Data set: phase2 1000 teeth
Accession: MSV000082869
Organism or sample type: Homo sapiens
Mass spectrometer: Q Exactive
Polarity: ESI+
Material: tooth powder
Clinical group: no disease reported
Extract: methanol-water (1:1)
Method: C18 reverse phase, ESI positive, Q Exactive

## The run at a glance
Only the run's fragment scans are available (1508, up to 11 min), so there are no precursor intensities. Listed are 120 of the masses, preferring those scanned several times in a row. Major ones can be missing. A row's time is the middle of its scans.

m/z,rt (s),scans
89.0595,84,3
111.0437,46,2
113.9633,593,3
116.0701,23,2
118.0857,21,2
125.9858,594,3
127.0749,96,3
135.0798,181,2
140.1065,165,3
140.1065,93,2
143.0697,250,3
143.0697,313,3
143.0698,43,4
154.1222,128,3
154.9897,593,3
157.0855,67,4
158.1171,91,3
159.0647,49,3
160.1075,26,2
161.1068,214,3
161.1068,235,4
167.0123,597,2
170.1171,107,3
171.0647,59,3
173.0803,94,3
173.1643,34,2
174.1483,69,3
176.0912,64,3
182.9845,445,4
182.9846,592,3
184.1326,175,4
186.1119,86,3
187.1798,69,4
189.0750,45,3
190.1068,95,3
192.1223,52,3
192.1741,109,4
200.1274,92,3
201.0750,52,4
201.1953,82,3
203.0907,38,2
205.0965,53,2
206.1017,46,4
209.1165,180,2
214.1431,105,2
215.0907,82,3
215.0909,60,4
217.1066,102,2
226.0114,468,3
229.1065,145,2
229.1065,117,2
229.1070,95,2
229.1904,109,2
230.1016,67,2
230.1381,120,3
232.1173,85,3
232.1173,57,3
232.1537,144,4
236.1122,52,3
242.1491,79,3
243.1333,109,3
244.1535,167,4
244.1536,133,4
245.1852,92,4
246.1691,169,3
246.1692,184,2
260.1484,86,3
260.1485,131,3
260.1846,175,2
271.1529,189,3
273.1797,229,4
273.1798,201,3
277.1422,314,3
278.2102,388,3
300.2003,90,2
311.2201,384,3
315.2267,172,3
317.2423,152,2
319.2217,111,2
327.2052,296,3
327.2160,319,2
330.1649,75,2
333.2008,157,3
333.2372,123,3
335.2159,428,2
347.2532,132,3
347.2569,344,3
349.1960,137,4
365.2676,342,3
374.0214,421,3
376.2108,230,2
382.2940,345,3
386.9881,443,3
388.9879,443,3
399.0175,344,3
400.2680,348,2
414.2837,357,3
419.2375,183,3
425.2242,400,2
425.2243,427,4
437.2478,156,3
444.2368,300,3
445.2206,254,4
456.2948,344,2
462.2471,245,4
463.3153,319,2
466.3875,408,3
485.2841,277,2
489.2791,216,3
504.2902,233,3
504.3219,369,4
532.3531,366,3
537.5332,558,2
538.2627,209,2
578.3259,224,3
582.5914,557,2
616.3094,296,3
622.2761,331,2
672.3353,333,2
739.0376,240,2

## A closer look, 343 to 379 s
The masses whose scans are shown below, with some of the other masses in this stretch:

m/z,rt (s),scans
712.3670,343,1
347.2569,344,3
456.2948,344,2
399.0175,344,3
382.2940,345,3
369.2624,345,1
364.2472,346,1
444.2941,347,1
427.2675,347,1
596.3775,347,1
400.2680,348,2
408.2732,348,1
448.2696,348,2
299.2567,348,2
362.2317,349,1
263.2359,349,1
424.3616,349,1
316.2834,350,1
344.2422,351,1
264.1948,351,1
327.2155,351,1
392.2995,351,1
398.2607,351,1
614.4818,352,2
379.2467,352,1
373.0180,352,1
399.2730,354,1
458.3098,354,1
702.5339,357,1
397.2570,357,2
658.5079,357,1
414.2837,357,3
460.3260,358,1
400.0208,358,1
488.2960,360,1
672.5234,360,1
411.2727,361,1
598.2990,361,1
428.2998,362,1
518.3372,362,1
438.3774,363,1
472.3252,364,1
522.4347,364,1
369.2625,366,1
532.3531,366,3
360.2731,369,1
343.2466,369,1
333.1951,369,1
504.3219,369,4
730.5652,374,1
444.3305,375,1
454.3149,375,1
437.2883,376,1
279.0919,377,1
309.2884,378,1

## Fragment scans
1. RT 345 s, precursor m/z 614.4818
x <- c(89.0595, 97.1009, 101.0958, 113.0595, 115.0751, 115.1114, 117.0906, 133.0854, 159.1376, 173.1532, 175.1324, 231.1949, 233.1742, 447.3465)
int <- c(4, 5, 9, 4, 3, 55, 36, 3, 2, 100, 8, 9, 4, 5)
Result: Likely formula C31H64O10 ([M+NH4]+, ion C31H68NO10+).
Peaks: 231.1949 C13H27O3+ | 175.1324 C9H19O3+ | 173.1532 C10H21O2+ | 117.0906 C6H13O2+ | 115.1114 C7H15O+ | 101.0958 C6H13O+ | 97.1009 C7H13+ | 89.0595 C4H9O2+
Possible structures for C31H64O10 [M+NH4]+ (probability): CCCCOCC(C)OCC(C)OCC(C)OCC(C)OCC(C)OCC(C)OCC(C)OCC(C)OCC(C)O (0.43) | CCCCOC(C)COC(C)COC(C)COC(C)COC(C)COC(C)COC(C)COC(C)COC(C)CO (0.14) | other (0.43)

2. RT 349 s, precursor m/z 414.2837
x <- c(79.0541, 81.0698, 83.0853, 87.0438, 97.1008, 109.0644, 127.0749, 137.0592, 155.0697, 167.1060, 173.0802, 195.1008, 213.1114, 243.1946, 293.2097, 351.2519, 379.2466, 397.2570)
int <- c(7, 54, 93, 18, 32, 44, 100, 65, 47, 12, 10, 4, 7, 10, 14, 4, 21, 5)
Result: Composition C22H40NO6+; not identified further.
Peaks: 397.2570 C22H37O6+ (NH3 lost) | 379.2466 C22H35O5+ (H2O + NH3 lost) | 351.2519 C21H35O4+ (CH5NO2 lost) | 293.2097 C18H29O3+ | 243.1946 C14H27O3+ | 213.1114 C11H17O4+ | 195.1008 C11H15O3+ | 173.0802 C8H13O4+ | 167.1060 C10H15O2+ | 155.0697 C8H11O3+ | 137.0592 C8H9O2+ | 127.0749 C7H11O2+ | 109.0644 C7H9O+ | 97.1008 C7H13+ | 87.0438 C4H7O2+ | 83.0853 C6H11+ | 81.0698 C6H9+ | 79.0541 C6H7+

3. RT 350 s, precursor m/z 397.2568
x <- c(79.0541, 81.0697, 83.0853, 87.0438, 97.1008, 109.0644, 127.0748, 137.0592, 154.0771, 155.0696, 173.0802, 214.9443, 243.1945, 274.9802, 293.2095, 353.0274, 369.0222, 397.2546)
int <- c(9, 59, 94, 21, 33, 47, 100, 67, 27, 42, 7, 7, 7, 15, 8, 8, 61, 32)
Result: Tentative composition C22H37O6+.
Peaks: 397.2546 C22H37O6+ precursor | 293.2095 C18H29O3+ | 243.1945 C14H27O3+ | 173.0802 C8H13O4+ | 155.0696 C8H11O3+ | 154.0771 C12H10+• | 137.0592 C8H9O2+ | 127.0748 C7H11O2+ | 109.0644 C7H9O+ | 97.1008 C7H13+ | 87.0438 C4H7O2+ | 83.0853 C6H11+ | 81.0697 C6H9+ | 79.0541 C6H7+

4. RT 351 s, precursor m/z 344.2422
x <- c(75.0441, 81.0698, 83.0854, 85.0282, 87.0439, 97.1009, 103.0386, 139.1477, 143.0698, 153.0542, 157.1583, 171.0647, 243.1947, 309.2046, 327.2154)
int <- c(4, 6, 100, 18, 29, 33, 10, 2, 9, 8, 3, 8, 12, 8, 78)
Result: Composition C18H34NO5+; not identified further.
Peaks: 327.2154 C18H31O5+ (NH3 lost) | 309.2046 C18H29O4+ (H2O + NH3 lost) | 243.1947 C14H27O3+ | 171.0647 C8H11O4+ | 153.0542 C8H9O3+ | 143.0698 C7H11O3+ | 103.0386 C4H7O3+ | 97.1009 C7H13+ | 87.0439 C4H7O2+ | 85.0282 C4H5O2+ | 83.0854 C6H11+ | 81.0698 C6H9+ | 75.0441 C3H7O2+

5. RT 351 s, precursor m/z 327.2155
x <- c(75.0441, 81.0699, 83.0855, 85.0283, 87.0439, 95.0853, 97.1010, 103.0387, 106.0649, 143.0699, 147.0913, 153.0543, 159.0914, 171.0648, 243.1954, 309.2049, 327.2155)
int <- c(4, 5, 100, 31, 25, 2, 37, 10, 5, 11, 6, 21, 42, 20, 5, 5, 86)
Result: Tentative composition C18H31O5+. The call may need more than this one scan.
Peaks: 327.2155 C18H31O5+ precursor | 309.2049 C18H29O4+ (H2O lost) | 243.1954 C14H27O3+ (C4H4O2 lost) | 171.0648 C8H11O4+ | 153.0543 C8H9O3+ | 143.0699 C7H11O3+ | 103.0387 C4H7O3+ | 97.1010 C7H13+ | 87.0439 C4H7O2+ | 85.0283 C4H5O2+ | 83.0855 C6H11+ | 81.0699 C6H9+ | 75.0441 C3H7O2+

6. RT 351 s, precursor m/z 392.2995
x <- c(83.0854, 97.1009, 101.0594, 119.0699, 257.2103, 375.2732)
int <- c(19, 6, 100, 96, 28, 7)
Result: Likely formula C20H38O6 ([M+NH4]+, ion C20H42NO6+).
Peaks: 375.2732 C20H39O6+ (NH3 lost) | 257.2103 C15H29O3+ | 119.0699 C5H11O3+ | 101.0594 C5H9O2+ | 97.1009 C7H13+ | 83.0854 C6H11+
Possible structures for C20H38O6 [M+NH4]+ (probability): CCOCCC(=O)OCCCCCCCCCCOC(=O)CCOCC (in silico) (0.08) | 10-(5-hydroxypentanoyloxy)decyl 5-hydroxypentanoate, O=C(CCCCO)OCCCCCCCCCCOC(=O)CCCCO (0.04) | CCOC(=O)CCOCCCCCCCCCCOCCC(=O)OCC (in silico) (0.03) | other (0.85)

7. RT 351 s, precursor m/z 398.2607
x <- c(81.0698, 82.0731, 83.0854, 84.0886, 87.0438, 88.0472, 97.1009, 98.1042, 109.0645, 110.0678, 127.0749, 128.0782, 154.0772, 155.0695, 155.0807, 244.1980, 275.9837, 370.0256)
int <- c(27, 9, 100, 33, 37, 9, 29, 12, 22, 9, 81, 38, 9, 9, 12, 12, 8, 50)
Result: Likely formula C22H36O6 ([M+H]+, ion C22H37O6+). The selected precursor is its M+1 isotope peak.

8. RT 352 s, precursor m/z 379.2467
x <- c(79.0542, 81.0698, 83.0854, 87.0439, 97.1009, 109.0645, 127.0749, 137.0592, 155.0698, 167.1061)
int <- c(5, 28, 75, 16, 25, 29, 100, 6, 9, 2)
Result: Tentative composition C22H35O5+.
Peaks: 155.0698 C8H11O3+ | 137.0592 C8H9O2+ | 127.0749 C7H11O2+ | 109.0645 C7H9O+ | 97.1009 C7H13+ | 87.0439 C4H7O2+ | 83.0854 C6H11+ | 81.0698 C6H9+ | 79.0542 C6H7+

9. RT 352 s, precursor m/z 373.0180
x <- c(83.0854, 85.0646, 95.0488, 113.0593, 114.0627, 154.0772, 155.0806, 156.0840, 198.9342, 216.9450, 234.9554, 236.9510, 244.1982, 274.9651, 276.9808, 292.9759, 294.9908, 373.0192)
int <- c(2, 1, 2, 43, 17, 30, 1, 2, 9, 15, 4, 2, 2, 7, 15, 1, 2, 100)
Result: Likely inorganic or metal-containing ion.

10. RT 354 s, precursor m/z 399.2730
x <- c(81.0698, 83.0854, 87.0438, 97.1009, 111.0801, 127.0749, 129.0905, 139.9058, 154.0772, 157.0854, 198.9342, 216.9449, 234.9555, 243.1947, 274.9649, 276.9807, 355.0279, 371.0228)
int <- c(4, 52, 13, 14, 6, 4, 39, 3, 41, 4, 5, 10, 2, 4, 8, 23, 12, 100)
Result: By mass alone: 129.0905 C7H13O2+, 111.0801 C7H11O+, 97.1009 C7H13+, 87.0438 C4H7O2+, 83.0854 C6H11+. Formula: undetermined. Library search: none.

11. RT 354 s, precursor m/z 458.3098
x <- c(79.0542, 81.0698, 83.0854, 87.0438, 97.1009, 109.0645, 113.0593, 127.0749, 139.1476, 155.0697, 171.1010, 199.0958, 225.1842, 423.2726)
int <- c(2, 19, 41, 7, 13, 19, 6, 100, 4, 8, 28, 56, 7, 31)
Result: Tentative composition C24H44NO7+.
Peaks: 423.2726 C24H39O6+ (H2O + NH3 lost) | 225.1842 C14H25O2+ | 199.0958 C10H15O4+ | 171.1010 C9H15O3+ | 155.0697 C8H11O3+ | 127.0749 C7H11O2+ | 113.0593 C6H9O2+ | 109.0645 C7H9O+ | 97.1009 C7H13+ | 87.0438 C4H7O2+ | 83.0854 C6H11+ | 81.0698 C6H9+

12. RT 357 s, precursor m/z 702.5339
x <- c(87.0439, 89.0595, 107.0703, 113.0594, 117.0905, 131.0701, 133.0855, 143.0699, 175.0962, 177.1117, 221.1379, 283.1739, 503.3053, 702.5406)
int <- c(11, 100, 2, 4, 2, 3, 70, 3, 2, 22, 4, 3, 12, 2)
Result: Tentative composition C35H76NO12+.
Peaks: 702.5406 C35H76NO12+ precursor | 503.3053 C22H47O12+ | 177.1117 C8H17O4+ | 133.0855 C6H13O3+ | 113.0594 C6H9O2+ | 89.0595 C4H9O2+ | 87.0439 C4H7O2+
Possible structures for C35H72O12 [M+NH4]+ (probability): CCCCCCCCCCCCCOCCOCCOCCOCCOCCOCCOCCOCCOCCOCCOCCO (0.41) | other (0.59)

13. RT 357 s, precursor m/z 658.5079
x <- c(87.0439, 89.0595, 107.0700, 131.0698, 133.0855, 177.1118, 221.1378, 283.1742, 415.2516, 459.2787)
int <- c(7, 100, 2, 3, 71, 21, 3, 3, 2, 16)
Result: Likely formula C33H68O11 ([M+NH4]+, ion C33H72NO11+).
Peaks: 459.2787 C20H43O11+ | 177.1118 C8H17O4+ | 133.0855 C6H13O3+ | 89.0595 C4H9O2+ | 87.0439 C4H7O2+
Possible structures for C33H68O11 [M+NH4]+ (probability): C13-Alcohol-10-ethoxylate, CCCCCCCCCCCCCOCCOCCOCCOCCOCCOCCOCCOCCOCCOCCO (0.23) | CCCCCCCCCCCC(C)OCCOCCOCCOCCOCCOCCOCCOCCOCCOCCO (0.20) | CC(C)CCCCCCCCCCOCCOCCOCCOCCOCCOCCOCCOCCOCCOCCO (0.05) | other (0.52)

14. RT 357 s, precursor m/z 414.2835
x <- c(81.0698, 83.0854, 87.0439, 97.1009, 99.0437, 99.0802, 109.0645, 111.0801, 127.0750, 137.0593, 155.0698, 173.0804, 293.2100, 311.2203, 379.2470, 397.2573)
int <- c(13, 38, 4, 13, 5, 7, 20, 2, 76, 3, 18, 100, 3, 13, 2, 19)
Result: Likely formula C22H36O6 ([M+NH4]+, ion C22H40NO6+).
Peaks: 397.2573 C22H37O6+ (NH3 lost) | 311.2203 C18H31O4+ | 173.0804 C8H13O4+ | 155.0698 C8H11O3+ | 127.0750 C7H11O2+ | 109.0645 C7H9O+ | 99.0802 C6H11O+ | 99.0437 C5H7O2+ | 97.1009 C7H13+ | 83.0854 C6H11+ | 81.0698 C6H9+

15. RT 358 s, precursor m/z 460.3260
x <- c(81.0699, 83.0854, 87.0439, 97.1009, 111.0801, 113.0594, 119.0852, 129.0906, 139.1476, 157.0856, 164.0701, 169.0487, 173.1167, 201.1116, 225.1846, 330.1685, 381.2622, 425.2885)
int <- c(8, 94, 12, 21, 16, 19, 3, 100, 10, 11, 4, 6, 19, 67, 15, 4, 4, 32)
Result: Tentative composition C24H46NO7+. This scan alone may not settle the call.
Peaks: 425.2885 C24H41O6+ (H2O + NH3 lost) | 225.1846 C14H25O2+ | 201.1116 C10H17O4+ | 173.1167 C9H17O3+ | 169.0487 C8H9O4+ | 164.0701 C9H10NO2+ | 157.0856 C8H13O3+ | 139.1476 C10H19+ | 129.0906 C7H13O2+ | 113.0594 C6H9O2+ | 111.0801 C7H11O+ | 97.1009 C7H13+ | 87.0439 C4H7O2+ | 83.0854 C6H11+ | 81.0699 C6H9+

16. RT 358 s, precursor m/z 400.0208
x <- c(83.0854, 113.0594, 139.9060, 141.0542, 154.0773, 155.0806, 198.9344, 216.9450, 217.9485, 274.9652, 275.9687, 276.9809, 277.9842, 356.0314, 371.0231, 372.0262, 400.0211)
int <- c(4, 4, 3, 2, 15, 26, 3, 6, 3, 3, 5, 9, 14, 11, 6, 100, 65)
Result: Mass differences fit CO to 372.0262, CO2 to 356.0314. By mass alone: 155.0806 C7H11N2O2+. Formula: undetermined. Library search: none.

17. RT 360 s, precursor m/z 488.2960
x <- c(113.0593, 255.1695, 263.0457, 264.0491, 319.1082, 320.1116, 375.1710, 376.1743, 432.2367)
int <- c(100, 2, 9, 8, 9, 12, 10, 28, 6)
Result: By mass alone: 113.0593 C6H9O2+. Formula candidates: C21H47NO9P+, score 0.40. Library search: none.

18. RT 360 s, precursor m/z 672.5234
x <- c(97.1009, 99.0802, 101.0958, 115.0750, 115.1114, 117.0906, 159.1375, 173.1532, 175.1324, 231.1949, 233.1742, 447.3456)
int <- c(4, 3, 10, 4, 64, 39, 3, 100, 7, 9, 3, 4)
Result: Likely formula C34H70O11 ([M+NH4]+, ion C34H74NO11+).
Peaks: 231.1949 C13H27O3+ | 175.1324 C9H19O3+ | 173.1532 C10H21O2+ | 117.0906 C6H13O2+ | 115.1114 C7H15O+ | 101.0958 C6H13O+ | 97.1009 C7H13+
Possible structures for C34H70O11 [M+NH4]+ (probability): CCCCOC(C)COC(C)COC(C)COC(C)COC(C)COC(C)COC(C)COC(C)COC(C)COC(C)CO (0.15) | CCCCOCC(C)OCC(C)OCC(C)OCC(C)OCC(C)OCC(C)OCC(C)OCC(C)OCC(C)OCC(C)O (in silico) (0.12) | other (0.73)

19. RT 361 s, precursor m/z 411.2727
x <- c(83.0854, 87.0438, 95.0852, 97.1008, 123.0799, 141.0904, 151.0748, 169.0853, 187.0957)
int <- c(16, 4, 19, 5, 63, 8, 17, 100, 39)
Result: Tentative composition C23H39O6+. Another ion of the same compound would help confirm this.
Peaks: 187.0957 C9H15O4+ | 169.0853 C9H13O3+ | 151.0748 C9H11O2+ | 141.0904 C8H13O2+ | 123.0799 C8H11O+ | 97.1008 C7H13+ | 95.0852 C7H11+ | 87.0438 C4H7O2+ | 83.0854 C6H11+

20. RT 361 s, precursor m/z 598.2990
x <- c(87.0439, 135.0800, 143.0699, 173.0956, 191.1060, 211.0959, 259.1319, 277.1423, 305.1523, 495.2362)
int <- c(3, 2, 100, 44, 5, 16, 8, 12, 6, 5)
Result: Tentatively C=C(C)C(=O)OCC(O)COc1ccc(C(C)(C)c2ccc(OCC(COC(=O)C(=C)C)OC(=O)C(=C)C)cc2)cc1 (C33H40O9, [M+NH4]+).
Peaks: 495.2362 C29H35O7+ | 305.1523 C21H21O2+ | 277.1423 C16H21O4+ | 259.1319 C16H19O3+ | 211.0959 C11H15O4+ | 191.1060 C12H15O2+ | 173.0956 C12H13O+ | 143.0699 C7H11O3+
Possible structures for C33H40O9 [M+NH4]+ (probability): C=C(C)C(=O)OCC(O)COc1ccc(C(C)(C)c2ccc(OCC(COC(=O)C(=C)C)OC(=O)C(=C)C)cc2)cc1 (0.70) | C=C(C)OC(=O)CC(O)COc1ccc(C(C)(C)c2ccc(OCC(COC(=O)C(=C)C)OC(=O)C(=C)C)cc2)cc1 (0.05) | other (0.25)

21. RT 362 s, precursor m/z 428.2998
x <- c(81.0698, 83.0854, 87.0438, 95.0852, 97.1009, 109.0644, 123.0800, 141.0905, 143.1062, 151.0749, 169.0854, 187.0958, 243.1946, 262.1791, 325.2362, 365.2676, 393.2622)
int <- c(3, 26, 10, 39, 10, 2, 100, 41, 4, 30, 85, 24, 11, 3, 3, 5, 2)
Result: Tentative composition C23H42NO6+.
Peaks: 365.2676 C22H37O4+ (CH5NO2 lost) | 243.1946 C14H27O3+ | 187.0958 C9H15O4+ | 169.0854 C9H13O3+ | 151.0749 C9H11O2+ | 143.1062 C8H15O2+ | 141.0905 C8H13O2+ | 123.0800 C8H11O+ | 97.1009 C7H13+ | 95.0852 C7H11+ | 87.0438 C4H7O2+ | 83.0854 C6H11+

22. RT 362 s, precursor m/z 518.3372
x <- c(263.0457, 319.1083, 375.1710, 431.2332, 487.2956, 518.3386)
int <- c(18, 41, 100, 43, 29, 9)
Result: Mass differences fit CH5N to 487.2956. Formula candidates: C30H49NO4P+, score 0.49. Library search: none.

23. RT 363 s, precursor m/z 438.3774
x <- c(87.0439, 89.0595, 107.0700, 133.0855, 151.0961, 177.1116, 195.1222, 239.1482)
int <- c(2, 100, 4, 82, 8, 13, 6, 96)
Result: Likely formula C23H48O6 ([M+NH4]+, ion C23H52NO6+).
Peaks: 239.1482 C10H23O6+ | 195.1222 C8H19O5+ | 151.0961 C6H15O4+
Possible structures for C23H48O6 [M+NH4]+ (probability): 2-[2-[2-[2-(2-tridecoxyethoxy)ethoxy]ethoxy]ethoxy]ethanol, CCCCCCCCCCCCCOCCOCCOCCOCCOCCO (0.20) | CCCCCCCCCCCC(C)OCCOCCOCCOCCOCCO (in silico) (0.11) | other (0.69)

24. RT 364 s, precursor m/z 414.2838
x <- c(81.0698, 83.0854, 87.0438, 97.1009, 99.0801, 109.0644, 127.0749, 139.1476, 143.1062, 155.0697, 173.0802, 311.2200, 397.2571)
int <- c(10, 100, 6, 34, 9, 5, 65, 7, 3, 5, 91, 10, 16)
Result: Likely formula C22H36O6 ([M+NH4]+, ion C22H40NO6+).
Peaks: 397.2571 C22H37O6+ (NH3 lost) | 311.2200 C18H31O4+ | 173.0802 C8H13O4+ | 155.0697 C8H11O3+ | 139.1476 C10H19+ | 127.0749 C7H11O2+ | 109.0644 C7H9O+ | 99.0801 C6H11O+ | 97.1009 C7H13+ | 87.0438 C4H7O2+ | 83.0854 C6H11+ | 81.0698 C6H9+

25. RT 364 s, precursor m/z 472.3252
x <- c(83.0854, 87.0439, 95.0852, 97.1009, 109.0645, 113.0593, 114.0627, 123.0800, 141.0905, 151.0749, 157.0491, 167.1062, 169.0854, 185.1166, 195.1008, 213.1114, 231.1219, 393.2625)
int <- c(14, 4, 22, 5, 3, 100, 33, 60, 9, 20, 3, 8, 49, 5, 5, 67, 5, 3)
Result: Formula only (level 4): ion C25H46NO7+; adduct uncertain.
Peaks: 231.1219 C11H19O5+ | 213.1114 C11H17O4+ | 195.1008 C11H15O3+ | 185.1166 C10H17O3+ | 169.0854 C9H13O3+ | 167.1062 C10H15O2+ | 151.0749 C9H11O2+ | 141.0905 C8H13O2+ | 123.0800 C8H11O+ | 113.0593 C6H9O2+ | 97.1009 C7H13+ | 95.0852 C7H11+ | 87.0439 C4H7O2+ | 83.0854 C6H11+

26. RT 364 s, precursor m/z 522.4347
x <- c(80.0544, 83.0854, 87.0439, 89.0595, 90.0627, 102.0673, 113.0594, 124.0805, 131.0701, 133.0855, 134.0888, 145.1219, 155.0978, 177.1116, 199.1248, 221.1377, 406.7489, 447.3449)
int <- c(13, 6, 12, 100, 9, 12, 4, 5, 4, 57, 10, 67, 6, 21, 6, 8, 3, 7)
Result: Tentative composition C28H60NO7+.
Peaks: 145.1219 C8H17O2+ | 87.0439 C4H7O2+ | 83.0854 C6H11+

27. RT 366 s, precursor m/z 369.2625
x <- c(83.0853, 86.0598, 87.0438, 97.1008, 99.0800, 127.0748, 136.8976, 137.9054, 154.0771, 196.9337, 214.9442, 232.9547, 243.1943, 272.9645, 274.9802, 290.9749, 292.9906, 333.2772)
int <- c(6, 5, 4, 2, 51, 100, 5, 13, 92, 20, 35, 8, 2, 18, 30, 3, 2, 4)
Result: Tentative composition C21H37O5+.
Peaks: 154.0771 C12H10+• | 127.0748 C7H11O2+ | 99.0800 C6H11O+ | 83.0853 C6H11+
Possible structures (probability): CC(C)CCC(O)C1(O)C(O)=C(C(=O)CC(C)C)C(=O)C1CCC(C)C as [M+H]+ (0.15) | CCCCCC(=O)OCC1(CO)CC(=CCC(C(C)C)C(C)C)C(=O)O1 as [M+H]+ (0.04) | Tricaproin (C6:0), CCCCCC(=O)OCC(COC(=O)CCCCC)OC(=O)CCCCC as [M+H-H2O]+ (0.04) | other (0.77)

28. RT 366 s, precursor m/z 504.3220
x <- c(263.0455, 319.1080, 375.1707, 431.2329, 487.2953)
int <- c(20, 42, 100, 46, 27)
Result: Tentatively CC(C)(C)c1cc2c(c(C(C)(C)C)c1)OP(=O)(O)Oc1c(cc(C(C)(C)C)cc1C(C)(C)C)C2 (C29H43O4P, [M+NH4]+).
Peaks: 487.2953 C29H44O4P+ (NH3 lost) | 431.2329 C25H36O4P+ (C4H11N lost) | 375.1707 C21H28O4P+ | 319.1080 C17H20O4P+ | 263.0455 C13H12O4P+
Possible structures for C29H43O4P [M+NH4]+ (probability): CC(C)(C)c1cc2c(c(C(C)(C)C)c1)OP(=O)(O)Oc1c(cc(C(C)(C)C)cc1C(C)(C)C)C2 (0.63) | other (0.37)

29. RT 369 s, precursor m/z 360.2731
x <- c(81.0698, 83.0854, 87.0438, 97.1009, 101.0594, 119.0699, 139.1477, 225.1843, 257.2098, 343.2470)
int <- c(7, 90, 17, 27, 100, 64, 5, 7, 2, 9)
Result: Tentative composition C19H38NO5+.
Peaks: 343.2470 C19H35O5+ (NH3 lost) | 225.1843 C14H25O2+ | 139.1477 C10H19+ | 119.0699 C5H11O3+ | 101.0594 C5H9O2+ | 97.1009 C7H13+ | 87.0438 C4H7O2+ | 83.0854 C6H11+ | 81.0698 C6H9+

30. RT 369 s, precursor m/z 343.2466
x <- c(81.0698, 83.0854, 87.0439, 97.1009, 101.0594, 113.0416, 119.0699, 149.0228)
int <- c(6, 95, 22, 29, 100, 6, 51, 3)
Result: Tentative composition C19H35O5+.
Peaks: 119.0699 C5H11O3+ | 101.0594 C5H9O2+ | 97.1009 C7H13+ | 87.0439 C4H7O2+ | 83.0854 C6H11+ | 81.0698 C6H9+

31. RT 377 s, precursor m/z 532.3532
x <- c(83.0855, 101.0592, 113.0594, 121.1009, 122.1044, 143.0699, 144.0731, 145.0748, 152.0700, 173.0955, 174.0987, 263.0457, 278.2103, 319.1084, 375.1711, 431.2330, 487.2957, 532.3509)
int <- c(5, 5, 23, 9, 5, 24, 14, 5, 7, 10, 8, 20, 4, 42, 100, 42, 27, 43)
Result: Mass differences fit C2H7N to 487.2957. Formula candidates: C31H51NO4P+, score 0.75. The first would be C31H50NO4P as [M+H]+. Under C31H51NO4P+: fragment formulas: 487.2957 C29H44O4P+, 431.2330 C25H36O4P+, 375.1711 C21H28O4P+, 319.1084 C17H20O4P+, 263.0457 C13H12O4P+, 173.0955 C12H13O+, 121.1009 C9H13+, 83.0855 C6H11+. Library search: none.

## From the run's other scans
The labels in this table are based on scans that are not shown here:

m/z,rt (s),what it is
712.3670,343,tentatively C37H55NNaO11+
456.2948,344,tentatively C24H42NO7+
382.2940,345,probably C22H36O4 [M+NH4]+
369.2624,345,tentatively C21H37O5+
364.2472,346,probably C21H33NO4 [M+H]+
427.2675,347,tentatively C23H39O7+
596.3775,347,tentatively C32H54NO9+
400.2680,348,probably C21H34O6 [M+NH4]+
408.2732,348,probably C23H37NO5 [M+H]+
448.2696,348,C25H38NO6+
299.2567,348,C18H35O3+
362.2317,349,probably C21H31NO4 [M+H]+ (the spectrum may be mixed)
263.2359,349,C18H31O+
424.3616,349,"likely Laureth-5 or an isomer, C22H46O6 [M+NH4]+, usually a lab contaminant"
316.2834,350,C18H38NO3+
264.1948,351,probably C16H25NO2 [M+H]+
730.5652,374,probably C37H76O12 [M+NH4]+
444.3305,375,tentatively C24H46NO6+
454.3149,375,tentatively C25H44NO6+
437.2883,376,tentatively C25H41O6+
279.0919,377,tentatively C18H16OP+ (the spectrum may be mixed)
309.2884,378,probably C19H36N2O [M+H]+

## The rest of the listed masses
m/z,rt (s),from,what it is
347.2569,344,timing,probably [M+H-H2O]+ of the molecule that gives 382.2940 (C22H36O4)
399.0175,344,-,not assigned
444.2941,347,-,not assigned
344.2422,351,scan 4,C18H34NO5+
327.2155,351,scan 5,tentatively C18H31O5+
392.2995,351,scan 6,probably C20H38O6 [M+NH4]+
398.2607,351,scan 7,perhaps an isotope peak of C22H37O6+
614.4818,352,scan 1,probably C31H64O10 [M+NH4]+
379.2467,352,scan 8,tentatively C22H35O5+
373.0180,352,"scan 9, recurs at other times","probably an inorganic or metal-containing ion (perhaps background, or a peak's tail)"
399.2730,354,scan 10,not assigned
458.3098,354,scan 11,tentatively C24H44NO7+
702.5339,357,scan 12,tentatively C35H76NO12+
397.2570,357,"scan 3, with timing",probably [M+H]+ of the molecule that gives 414.2837 (C22H36O6)
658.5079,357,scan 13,probably C33H68O11 [M+NH4]+
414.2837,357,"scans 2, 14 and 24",probably C22H36O6 [M+NH4]+
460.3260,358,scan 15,tentatively C24H46NO7+
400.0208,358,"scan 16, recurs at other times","not assigned (perhaps background, or a peak's tail)"
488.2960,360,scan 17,not assigned
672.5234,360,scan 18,probably C34H70O11 [M+NH4]+
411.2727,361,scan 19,tentatively C23H39O6+
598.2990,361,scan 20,"tentatively C=C(C)C(=O)OCC(O)COc1ccc(C(C)(C)c2ccc(OCC(COC(=O)C(=C)C)OC(=O)C(=C)C)cc2)cc1, C33H40O9 [M+NH4]+"
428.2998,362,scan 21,tentatively C23H42NO6+
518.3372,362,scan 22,not assigned
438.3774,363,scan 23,probably C23H48O6 [M+NH4]+
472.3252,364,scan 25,C25H46NO7+
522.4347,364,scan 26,tentatively C28H60NO7+
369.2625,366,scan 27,tentatively C21H37O5+
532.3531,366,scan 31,not assigned
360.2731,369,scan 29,tentatively C19H38NO5+
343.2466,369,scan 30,tentatively C19H35O5+
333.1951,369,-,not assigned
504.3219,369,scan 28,"tentatively CC(C)(C)c1cc2c(c(C(C)(C)C)c1)OP(=O)(O)Oc1c(cc(C(C)(C)C)cc1C(C)(C)C)C2, C29H43O4P [M+NH4]+, usually a lab contaminant"

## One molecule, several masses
- At 345 s, 2 masses probably come from one molecule, C22H36O4: 382.2940 [M+NH4]+ and 347.2569 [M+H-H2O]+.
- At 357 s, 2 masses probably come from one molecule, C22H36O6: 414.2837 [M+NH4]+ and 397.2570 [M+H]+.